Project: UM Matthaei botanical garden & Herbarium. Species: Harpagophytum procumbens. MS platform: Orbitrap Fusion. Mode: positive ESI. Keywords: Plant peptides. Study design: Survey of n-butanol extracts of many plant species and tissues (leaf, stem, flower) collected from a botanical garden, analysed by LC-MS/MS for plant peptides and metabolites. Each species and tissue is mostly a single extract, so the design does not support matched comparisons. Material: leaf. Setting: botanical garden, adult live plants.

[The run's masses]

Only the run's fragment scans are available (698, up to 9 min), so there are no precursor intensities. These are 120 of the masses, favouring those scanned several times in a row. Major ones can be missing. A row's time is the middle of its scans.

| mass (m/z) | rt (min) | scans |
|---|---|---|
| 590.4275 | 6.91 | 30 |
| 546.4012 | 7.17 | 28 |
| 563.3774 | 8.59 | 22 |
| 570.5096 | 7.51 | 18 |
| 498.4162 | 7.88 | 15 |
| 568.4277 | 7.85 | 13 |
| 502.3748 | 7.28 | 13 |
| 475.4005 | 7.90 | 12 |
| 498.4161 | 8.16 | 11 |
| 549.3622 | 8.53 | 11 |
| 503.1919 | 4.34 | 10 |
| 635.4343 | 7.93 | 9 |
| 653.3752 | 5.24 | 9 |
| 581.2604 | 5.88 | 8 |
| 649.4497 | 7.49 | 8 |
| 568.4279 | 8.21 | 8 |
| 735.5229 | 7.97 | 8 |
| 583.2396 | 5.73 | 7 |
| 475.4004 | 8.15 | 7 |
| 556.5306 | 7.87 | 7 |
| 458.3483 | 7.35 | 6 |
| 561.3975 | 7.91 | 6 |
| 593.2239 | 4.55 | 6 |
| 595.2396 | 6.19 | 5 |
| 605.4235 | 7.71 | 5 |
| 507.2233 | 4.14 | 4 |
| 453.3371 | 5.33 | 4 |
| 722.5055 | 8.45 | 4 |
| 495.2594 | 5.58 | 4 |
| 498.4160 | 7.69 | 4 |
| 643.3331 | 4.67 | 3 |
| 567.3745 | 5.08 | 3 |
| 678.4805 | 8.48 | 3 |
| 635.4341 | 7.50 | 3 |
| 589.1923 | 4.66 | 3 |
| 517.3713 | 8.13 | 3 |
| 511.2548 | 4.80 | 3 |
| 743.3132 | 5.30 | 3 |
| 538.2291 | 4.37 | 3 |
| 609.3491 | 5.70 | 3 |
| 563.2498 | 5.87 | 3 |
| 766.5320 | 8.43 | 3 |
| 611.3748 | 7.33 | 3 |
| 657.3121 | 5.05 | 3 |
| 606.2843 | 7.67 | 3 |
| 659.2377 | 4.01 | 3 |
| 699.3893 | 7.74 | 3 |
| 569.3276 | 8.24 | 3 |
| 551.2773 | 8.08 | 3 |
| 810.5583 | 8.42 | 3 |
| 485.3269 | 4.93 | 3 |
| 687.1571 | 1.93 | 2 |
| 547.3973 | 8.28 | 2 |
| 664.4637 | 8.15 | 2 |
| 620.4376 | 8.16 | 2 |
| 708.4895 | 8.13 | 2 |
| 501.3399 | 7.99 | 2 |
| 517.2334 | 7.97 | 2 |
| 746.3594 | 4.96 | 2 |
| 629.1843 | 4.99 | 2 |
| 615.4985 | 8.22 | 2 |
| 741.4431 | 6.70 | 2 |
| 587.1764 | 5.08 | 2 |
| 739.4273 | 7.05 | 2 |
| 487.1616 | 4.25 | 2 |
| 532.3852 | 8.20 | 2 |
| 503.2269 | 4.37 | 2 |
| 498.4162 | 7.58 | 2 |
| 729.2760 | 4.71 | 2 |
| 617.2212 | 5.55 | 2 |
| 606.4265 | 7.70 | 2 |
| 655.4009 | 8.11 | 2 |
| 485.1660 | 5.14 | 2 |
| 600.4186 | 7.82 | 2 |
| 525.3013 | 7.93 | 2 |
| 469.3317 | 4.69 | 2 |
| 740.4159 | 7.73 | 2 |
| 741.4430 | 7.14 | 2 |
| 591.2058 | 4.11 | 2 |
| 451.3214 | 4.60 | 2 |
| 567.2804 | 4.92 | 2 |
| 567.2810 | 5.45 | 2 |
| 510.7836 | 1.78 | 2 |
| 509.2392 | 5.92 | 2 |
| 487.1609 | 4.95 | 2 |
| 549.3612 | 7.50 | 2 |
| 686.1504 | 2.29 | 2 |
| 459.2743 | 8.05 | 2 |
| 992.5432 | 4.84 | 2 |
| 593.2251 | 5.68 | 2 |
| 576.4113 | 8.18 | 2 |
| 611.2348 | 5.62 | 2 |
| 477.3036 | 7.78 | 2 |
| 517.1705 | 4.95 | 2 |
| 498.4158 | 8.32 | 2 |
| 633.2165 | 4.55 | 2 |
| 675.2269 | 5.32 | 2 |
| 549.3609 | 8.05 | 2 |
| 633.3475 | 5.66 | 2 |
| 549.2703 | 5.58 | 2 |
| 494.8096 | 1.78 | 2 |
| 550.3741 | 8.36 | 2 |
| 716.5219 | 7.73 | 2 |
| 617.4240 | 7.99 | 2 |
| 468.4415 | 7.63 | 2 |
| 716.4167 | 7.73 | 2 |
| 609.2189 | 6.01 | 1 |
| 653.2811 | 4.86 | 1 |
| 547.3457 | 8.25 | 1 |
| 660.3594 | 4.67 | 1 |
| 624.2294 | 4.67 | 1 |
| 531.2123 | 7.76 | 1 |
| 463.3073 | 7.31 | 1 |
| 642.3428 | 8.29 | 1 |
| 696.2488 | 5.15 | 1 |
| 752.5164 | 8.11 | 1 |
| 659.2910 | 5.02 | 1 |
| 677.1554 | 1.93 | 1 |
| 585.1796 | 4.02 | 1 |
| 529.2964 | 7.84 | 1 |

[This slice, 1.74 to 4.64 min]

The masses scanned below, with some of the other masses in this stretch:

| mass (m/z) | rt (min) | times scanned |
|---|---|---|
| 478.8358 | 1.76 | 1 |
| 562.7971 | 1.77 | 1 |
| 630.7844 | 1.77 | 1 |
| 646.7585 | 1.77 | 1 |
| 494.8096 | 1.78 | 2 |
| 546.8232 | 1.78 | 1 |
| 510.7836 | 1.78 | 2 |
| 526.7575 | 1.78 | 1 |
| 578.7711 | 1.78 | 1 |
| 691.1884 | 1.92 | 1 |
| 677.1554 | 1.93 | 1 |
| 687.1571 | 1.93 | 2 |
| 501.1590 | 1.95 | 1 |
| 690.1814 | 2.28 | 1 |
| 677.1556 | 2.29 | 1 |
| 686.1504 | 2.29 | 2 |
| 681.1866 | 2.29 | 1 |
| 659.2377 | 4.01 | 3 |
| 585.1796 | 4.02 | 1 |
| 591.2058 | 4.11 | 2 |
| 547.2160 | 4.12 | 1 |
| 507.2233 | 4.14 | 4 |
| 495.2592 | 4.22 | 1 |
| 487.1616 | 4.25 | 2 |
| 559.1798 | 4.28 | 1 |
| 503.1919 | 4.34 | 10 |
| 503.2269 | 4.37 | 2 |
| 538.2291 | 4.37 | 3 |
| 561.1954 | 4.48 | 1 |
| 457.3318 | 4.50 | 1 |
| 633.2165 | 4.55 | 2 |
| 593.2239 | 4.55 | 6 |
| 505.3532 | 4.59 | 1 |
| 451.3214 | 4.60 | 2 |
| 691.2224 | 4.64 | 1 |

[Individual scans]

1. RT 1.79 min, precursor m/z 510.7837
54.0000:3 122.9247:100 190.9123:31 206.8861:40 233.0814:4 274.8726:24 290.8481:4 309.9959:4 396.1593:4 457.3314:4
Likely inorganic or metal-containing ion. Estimated probability 0.80.

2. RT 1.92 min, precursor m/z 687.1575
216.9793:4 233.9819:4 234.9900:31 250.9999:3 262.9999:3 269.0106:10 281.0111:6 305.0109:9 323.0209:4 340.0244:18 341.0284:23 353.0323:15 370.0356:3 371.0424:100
Tentative formulas, best first: C29H35O17S+, score 0.11.

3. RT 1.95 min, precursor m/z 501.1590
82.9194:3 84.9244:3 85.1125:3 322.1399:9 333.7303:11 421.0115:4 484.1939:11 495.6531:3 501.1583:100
Ion formula probably C22H29O13+. This scan alone may not settle the call.

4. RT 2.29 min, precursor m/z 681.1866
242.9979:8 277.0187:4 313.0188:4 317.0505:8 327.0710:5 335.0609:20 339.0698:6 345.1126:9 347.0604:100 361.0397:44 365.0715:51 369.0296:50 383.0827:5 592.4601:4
C27H37O20+ fits the precursor's mass; [M+H]+ of C27H36O20. Structure not assigned.

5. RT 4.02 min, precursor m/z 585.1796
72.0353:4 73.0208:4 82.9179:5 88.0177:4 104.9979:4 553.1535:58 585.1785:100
Losses from the precursor: CH4O to 553.1535. Ion formula probably C26H33O15+. This scan alone may not settle the call. Estimated probability 0.61.

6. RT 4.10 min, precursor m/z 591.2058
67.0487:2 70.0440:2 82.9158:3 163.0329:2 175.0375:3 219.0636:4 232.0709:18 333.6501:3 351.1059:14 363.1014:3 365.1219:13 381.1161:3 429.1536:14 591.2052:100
Losses from the precursor: C6H10O5 to 429.1536. [M+Na]+ of C27H36O13; a weak lead is Citrusin B, COc1cc(C(O)C(CO)Oc2c(OC)cc(C=CCO)cc2OC)ccc1OC1OC(CO)C(O)C(O)C1O or something close to it. Estimated probability 0.60. Likely class: Lignan glycosides.

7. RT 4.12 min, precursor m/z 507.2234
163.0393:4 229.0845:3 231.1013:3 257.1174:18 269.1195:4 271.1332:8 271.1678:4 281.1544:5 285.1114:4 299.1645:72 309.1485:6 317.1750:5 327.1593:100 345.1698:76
Fragments: 345.1698 C20H25O5+, 327.1593 C20H23O4+, 299.1645 C19H23O3+, 257.1174 C16H17O3+. The ion is C26H35O10+. Estimated probability 0.96.

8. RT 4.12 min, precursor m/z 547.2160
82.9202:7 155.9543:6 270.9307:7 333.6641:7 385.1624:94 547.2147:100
The ion is C26H36NaO11+. Estimated probability 0.90.

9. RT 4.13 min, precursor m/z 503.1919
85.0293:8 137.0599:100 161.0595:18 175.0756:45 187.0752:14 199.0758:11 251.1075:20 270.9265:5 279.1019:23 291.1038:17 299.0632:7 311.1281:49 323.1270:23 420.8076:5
Assigned product ions: 311.1281 C19H19O4+, 137.0599 C8H9O2+. The ion is C26H31O10+. Estimated probability 1.00.

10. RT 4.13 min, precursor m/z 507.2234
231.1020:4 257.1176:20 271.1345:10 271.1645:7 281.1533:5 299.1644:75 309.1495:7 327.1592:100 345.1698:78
Peaks explained: 345.1698 C20H25O5+, 327.1592 C20H23O4+. The ion is C26H35O10+. Estimated probability 0.96.

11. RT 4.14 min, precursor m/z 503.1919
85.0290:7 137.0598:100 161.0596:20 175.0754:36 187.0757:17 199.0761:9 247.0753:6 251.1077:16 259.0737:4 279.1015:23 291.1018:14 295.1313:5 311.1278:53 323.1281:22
The ion is C26H31O10+. Estimated probability 1.00.

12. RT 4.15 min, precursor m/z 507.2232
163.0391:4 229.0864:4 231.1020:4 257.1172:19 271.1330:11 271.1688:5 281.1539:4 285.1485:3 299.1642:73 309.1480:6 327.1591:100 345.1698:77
Assigned ions: 345.1698 C20H25O5+, 327.1591 C20H23O4+, 309.1480 C20H21O3+, 299.1642 C19H23O3+, 271.1330 C17H19O3+, 257.1172 C16H17O3+. The ion is C26H35O10+. Estimated probability 0.96.

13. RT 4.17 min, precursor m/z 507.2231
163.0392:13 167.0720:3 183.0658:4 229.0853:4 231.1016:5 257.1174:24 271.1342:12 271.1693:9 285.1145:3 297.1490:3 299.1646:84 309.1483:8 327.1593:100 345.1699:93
The ion is C26H35O10+. Estimated probability 0.96.

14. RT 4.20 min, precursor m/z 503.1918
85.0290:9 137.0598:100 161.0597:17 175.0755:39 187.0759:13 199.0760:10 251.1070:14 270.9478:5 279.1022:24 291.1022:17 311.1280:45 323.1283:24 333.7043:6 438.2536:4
The ion is C26H31O10+. Estimated probability 1.00.

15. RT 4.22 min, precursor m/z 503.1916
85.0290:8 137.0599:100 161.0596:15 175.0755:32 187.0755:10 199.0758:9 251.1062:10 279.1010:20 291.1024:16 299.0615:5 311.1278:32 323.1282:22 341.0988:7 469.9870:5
Fragment formulas: 175.0755 C11H11O2+, 137.0599 C8H9O2+. The ion is C26H31O10+. Estimated probability 1.00.

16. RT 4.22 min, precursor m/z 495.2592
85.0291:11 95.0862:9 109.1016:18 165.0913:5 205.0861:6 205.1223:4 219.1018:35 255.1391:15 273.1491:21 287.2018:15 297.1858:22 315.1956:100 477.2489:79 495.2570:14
Losses from the precursor: H2O to 477.2489, C6H12O6 to 315.1956. Likely formula C26H38O9 ([M+H]+, ion C26H39O9+). Estimated probability 0.75.

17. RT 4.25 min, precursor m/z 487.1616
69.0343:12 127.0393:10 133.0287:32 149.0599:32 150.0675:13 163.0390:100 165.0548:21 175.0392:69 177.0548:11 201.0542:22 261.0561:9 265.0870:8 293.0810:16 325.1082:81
Losses from the precursor: C6H10O5 to 325.1082. Assigned ions: 325.1082 C19H17O5+, 175.0392 C10H7O3+, 163.0390 C9H7O3+, 149.0599 C9H9O2+. Ion formula probably C25H27O10+. Estimated probability 0.56.

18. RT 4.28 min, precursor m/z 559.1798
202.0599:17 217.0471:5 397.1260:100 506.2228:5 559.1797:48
Likely formula C26H32O12 ([M+Na]+, ion C26H32NaO12+). Estimated probability 0.99.
Possible structures for C26H32O12 [M+Na]+ (probability):
- 0.11 COc1cc(C=CCO)ccc1OC(CO)C(=O)c1ccc(OC2OC(CO)C(O)C(O)C2O)c(OC)c1 (in silico)
- 0.89 something else

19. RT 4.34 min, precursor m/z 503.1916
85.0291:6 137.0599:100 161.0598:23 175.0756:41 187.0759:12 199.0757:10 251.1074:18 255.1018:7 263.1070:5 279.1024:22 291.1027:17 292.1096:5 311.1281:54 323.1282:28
Fragments: 323.1282 C20H19O4+, 311.1281 C19H19O4+, 175.0756 C11H11O2+, 137.0599 C8H9O2+. The ion is C26H31O10+. Estimated probability 1.00.

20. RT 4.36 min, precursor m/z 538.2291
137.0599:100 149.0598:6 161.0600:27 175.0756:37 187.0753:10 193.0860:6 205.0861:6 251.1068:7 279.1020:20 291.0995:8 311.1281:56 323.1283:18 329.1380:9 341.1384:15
[M+NH4]+ of C26H32O11. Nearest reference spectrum Dehydrodiconiferyl alcohol 4-O-beta-D-glucopyranoside, c1(OC)cc(C2Oc3c(OC)cc(C=CCO)cc3C2CO)ccc1OC1OC(CO)C(O)C(O)C1O; the fit is partial, so an isomer is as likely. (2-arylbenzofuran flavonoids)

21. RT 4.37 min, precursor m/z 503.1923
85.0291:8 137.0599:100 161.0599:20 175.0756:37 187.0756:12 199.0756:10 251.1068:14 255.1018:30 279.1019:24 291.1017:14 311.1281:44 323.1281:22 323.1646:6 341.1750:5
Comes out with scan 20, and the two masses fit one molecule, C26H32O11, as [M+NH4]+ there and [M+H-H2O]+ here. So this ion is probably C26H31O10+.

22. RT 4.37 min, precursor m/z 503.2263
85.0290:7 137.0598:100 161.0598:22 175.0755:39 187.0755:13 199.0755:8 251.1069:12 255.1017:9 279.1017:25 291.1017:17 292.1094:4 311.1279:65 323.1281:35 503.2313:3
By mass alone: 85.0290 C4H5O2+. Tentative formulas, best first: C27H35O9+, score 0.48.

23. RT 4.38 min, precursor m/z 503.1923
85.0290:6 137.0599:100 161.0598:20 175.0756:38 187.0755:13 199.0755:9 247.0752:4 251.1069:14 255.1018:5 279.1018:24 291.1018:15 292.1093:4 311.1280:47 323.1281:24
Elutes with scan 20, and together they fit one molecule, C26H32O11, as [M+NH4]+ there and [M+H-H2O]+ here. So this ion is probably C26H31O10+.

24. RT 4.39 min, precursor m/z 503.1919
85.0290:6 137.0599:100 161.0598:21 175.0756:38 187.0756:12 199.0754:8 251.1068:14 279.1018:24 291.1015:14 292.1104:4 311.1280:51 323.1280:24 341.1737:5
Appears at about the same time as scan 20, and the two masses fit one molecule, C26H32O11, as [M+NH4]+ there and [M+H-H2O]+ here. So this ion is probably C26H31O10+.

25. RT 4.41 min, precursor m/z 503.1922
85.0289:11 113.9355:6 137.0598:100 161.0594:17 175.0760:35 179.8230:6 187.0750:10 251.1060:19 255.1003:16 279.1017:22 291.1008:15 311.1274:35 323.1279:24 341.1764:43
Elutes with scan 20, and together they fit one molecule, C26H32O11, as [M+NH4]+ there and [M+H-H2O]+ here. So this ion is probably C26H31O10+.

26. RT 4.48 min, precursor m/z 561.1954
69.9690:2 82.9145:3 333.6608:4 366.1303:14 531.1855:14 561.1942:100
Losses from the precursor: CH2O to 531.1855. Ion formula probably C26H34NaO12+. Estimated probability 0.56.

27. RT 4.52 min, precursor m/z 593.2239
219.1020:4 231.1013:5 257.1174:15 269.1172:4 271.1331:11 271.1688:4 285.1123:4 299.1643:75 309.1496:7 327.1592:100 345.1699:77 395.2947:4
Peaks explained: 345.1699 C20H25O5+, 327.1592 C20H23O4+, 299.1643 C19H23O3+. Ion formula probably C29H37O13+. Estimated probability 0.81.

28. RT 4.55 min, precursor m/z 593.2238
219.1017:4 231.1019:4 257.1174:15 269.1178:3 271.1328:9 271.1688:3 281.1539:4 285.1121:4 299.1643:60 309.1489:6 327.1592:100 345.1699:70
Ion formula probably C29H37O13+. Estimated probability 0.81.

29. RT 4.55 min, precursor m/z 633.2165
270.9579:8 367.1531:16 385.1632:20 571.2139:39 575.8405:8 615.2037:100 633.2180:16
Likely formula C29H38O14 ([M+Na]+, ion C29H38NaO14+). Estimated probability 0.85.

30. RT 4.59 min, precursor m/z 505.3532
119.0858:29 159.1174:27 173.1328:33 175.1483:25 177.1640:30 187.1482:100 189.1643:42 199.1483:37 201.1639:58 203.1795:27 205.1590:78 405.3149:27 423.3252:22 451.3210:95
Losses from the precursor: 3 H2O to 451.3210. Likely formula C30H48O6 ([M+H]+, ion C30H49O6+). Estimated probability 0.98. Likely class: Prenol lipids.
Possible structures for C30H48O6 [M+H]+ (probability):
- 0.15 Myrianthic acid, CC1CCC2(C(=O)O)CCC3(C)C(=CCC4C5(C)CC(O)C(O)C(C)(CO)C5CCC43C)C2C1(C)O
- 0.10 Arjungenin, CC1(C)CCC2(C(=O)O)CCC3(C)C(=CCC4C5(C)CC(O)C(O)C(C)(CO)C5CCC43C)C2C1O
- 0.04 1,2,3,19-Tetrahydroxyurs-12-en-28-oic acid, CC1CCC2(C(=O)O)CCC3(C)C(=CCC4C5(C)C(O)C(O)C(O)C(C)(C)C5CCC43C)C2C1(C)O
- 0.71 something else

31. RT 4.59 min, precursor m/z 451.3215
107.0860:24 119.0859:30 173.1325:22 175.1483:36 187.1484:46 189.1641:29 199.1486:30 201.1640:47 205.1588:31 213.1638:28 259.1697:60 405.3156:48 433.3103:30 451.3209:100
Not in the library, but it fragments like Betulonic acid (C=C(C)C1CCC2(C(=O)O)CCC3(C)C(CCC4C5(C)CCC(=O)C(C)(C)C5CCC43C)C12) offset by -4.0313 = -H4. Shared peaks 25, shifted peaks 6. That gives C30H42O3 ([M+H]+). The link is tentative.

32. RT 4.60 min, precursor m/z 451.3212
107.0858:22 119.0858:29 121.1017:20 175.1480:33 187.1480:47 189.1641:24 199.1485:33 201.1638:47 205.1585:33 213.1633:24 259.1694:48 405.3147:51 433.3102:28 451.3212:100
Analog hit: Betulonic acid | C=C(C)C1CCC2(C(=O)O)CCC3(C)C(CCC4C5(C)CCC(=O)C(C)(C)C5CCC43C)C12 | [M+H-H2O]+ | delta +13.9793 | +O -H2. 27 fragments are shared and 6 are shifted. Ion formula C30H43O3+. The link is tentative.

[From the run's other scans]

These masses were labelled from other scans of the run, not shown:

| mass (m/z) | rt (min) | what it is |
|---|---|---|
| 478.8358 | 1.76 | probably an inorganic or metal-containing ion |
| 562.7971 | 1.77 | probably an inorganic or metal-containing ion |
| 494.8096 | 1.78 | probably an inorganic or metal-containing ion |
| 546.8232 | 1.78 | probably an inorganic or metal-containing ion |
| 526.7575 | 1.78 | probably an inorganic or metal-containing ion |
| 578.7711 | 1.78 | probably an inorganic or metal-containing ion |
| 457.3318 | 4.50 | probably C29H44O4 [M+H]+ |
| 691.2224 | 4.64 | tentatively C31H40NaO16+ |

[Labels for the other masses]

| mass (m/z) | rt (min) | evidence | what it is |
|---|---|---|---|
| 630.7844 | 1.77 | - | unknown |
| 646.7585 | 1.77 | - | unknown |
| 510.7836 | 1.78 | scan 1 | probably an inorganic or metal-containing ion |
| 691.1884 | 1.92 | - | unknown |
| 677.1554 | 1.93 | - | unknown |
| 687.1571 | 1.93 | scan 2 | unknown |
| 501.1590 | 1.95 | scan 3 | tentatively C22H29O13+ |
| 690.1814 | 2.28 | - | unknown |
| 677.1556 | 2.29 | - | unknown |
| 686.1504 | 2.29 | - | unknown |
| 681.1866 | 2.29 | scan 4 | probably C27H36O20 [M+H]+ |
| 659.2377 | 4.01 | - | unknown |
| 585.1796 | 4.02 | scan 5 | tentatively C26H33O15+ |
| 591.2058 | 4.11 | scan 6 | tentatively Citrusin B or an isomer, C27H36O13 [M+Na]+ |
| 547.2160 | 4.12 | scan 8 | C26H36NaO11+ |
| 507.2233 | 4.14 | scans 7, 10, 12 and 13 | C26H35O10+ |
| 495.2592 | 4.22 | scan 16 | probably C26H38O9 [M+H]+ |
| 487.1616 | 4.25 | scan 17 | tentatively C25H27O10+ |
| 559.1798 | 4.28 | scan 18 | probably C26H32O12 [M+Na]+ |
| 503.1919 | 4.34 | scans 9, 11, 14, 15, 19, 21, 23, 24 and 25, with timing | probably [M+H-H2O]+ of the molecule that gives 538.2291 (C26H32O11) |
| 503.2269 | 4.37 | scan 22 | unknown |
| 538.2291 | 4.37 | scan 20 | tentatively Dehydrodiconiferyl alcohol 4-O-beta-D-glucopyranoside or an isomer, C26H32O11 [M+NH4]+ |
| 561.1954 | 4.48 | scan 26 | tentatively C26H34NaO12+ |
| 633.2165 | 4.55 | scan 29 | probably C29H38O14 [M+Na]+ |
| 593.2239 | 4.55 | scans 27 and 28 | tentatively C29H37O13+ |
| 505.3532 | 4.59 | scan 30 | probably C30H48O6 [M+H]+ |
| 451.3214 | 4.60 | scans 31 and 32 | probably C30H42O3 [M+H]+ |

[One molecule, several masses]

- At 4.37 min, 2 masses probably come from one molecule, tentatively Dehydrodiconiferyl alcohol 4-O-beta-D-glucopyranoside or an isomer (C26H32O11): 538.2291 [M+NH4]+ and 503.1919 [M+H-H2O]+.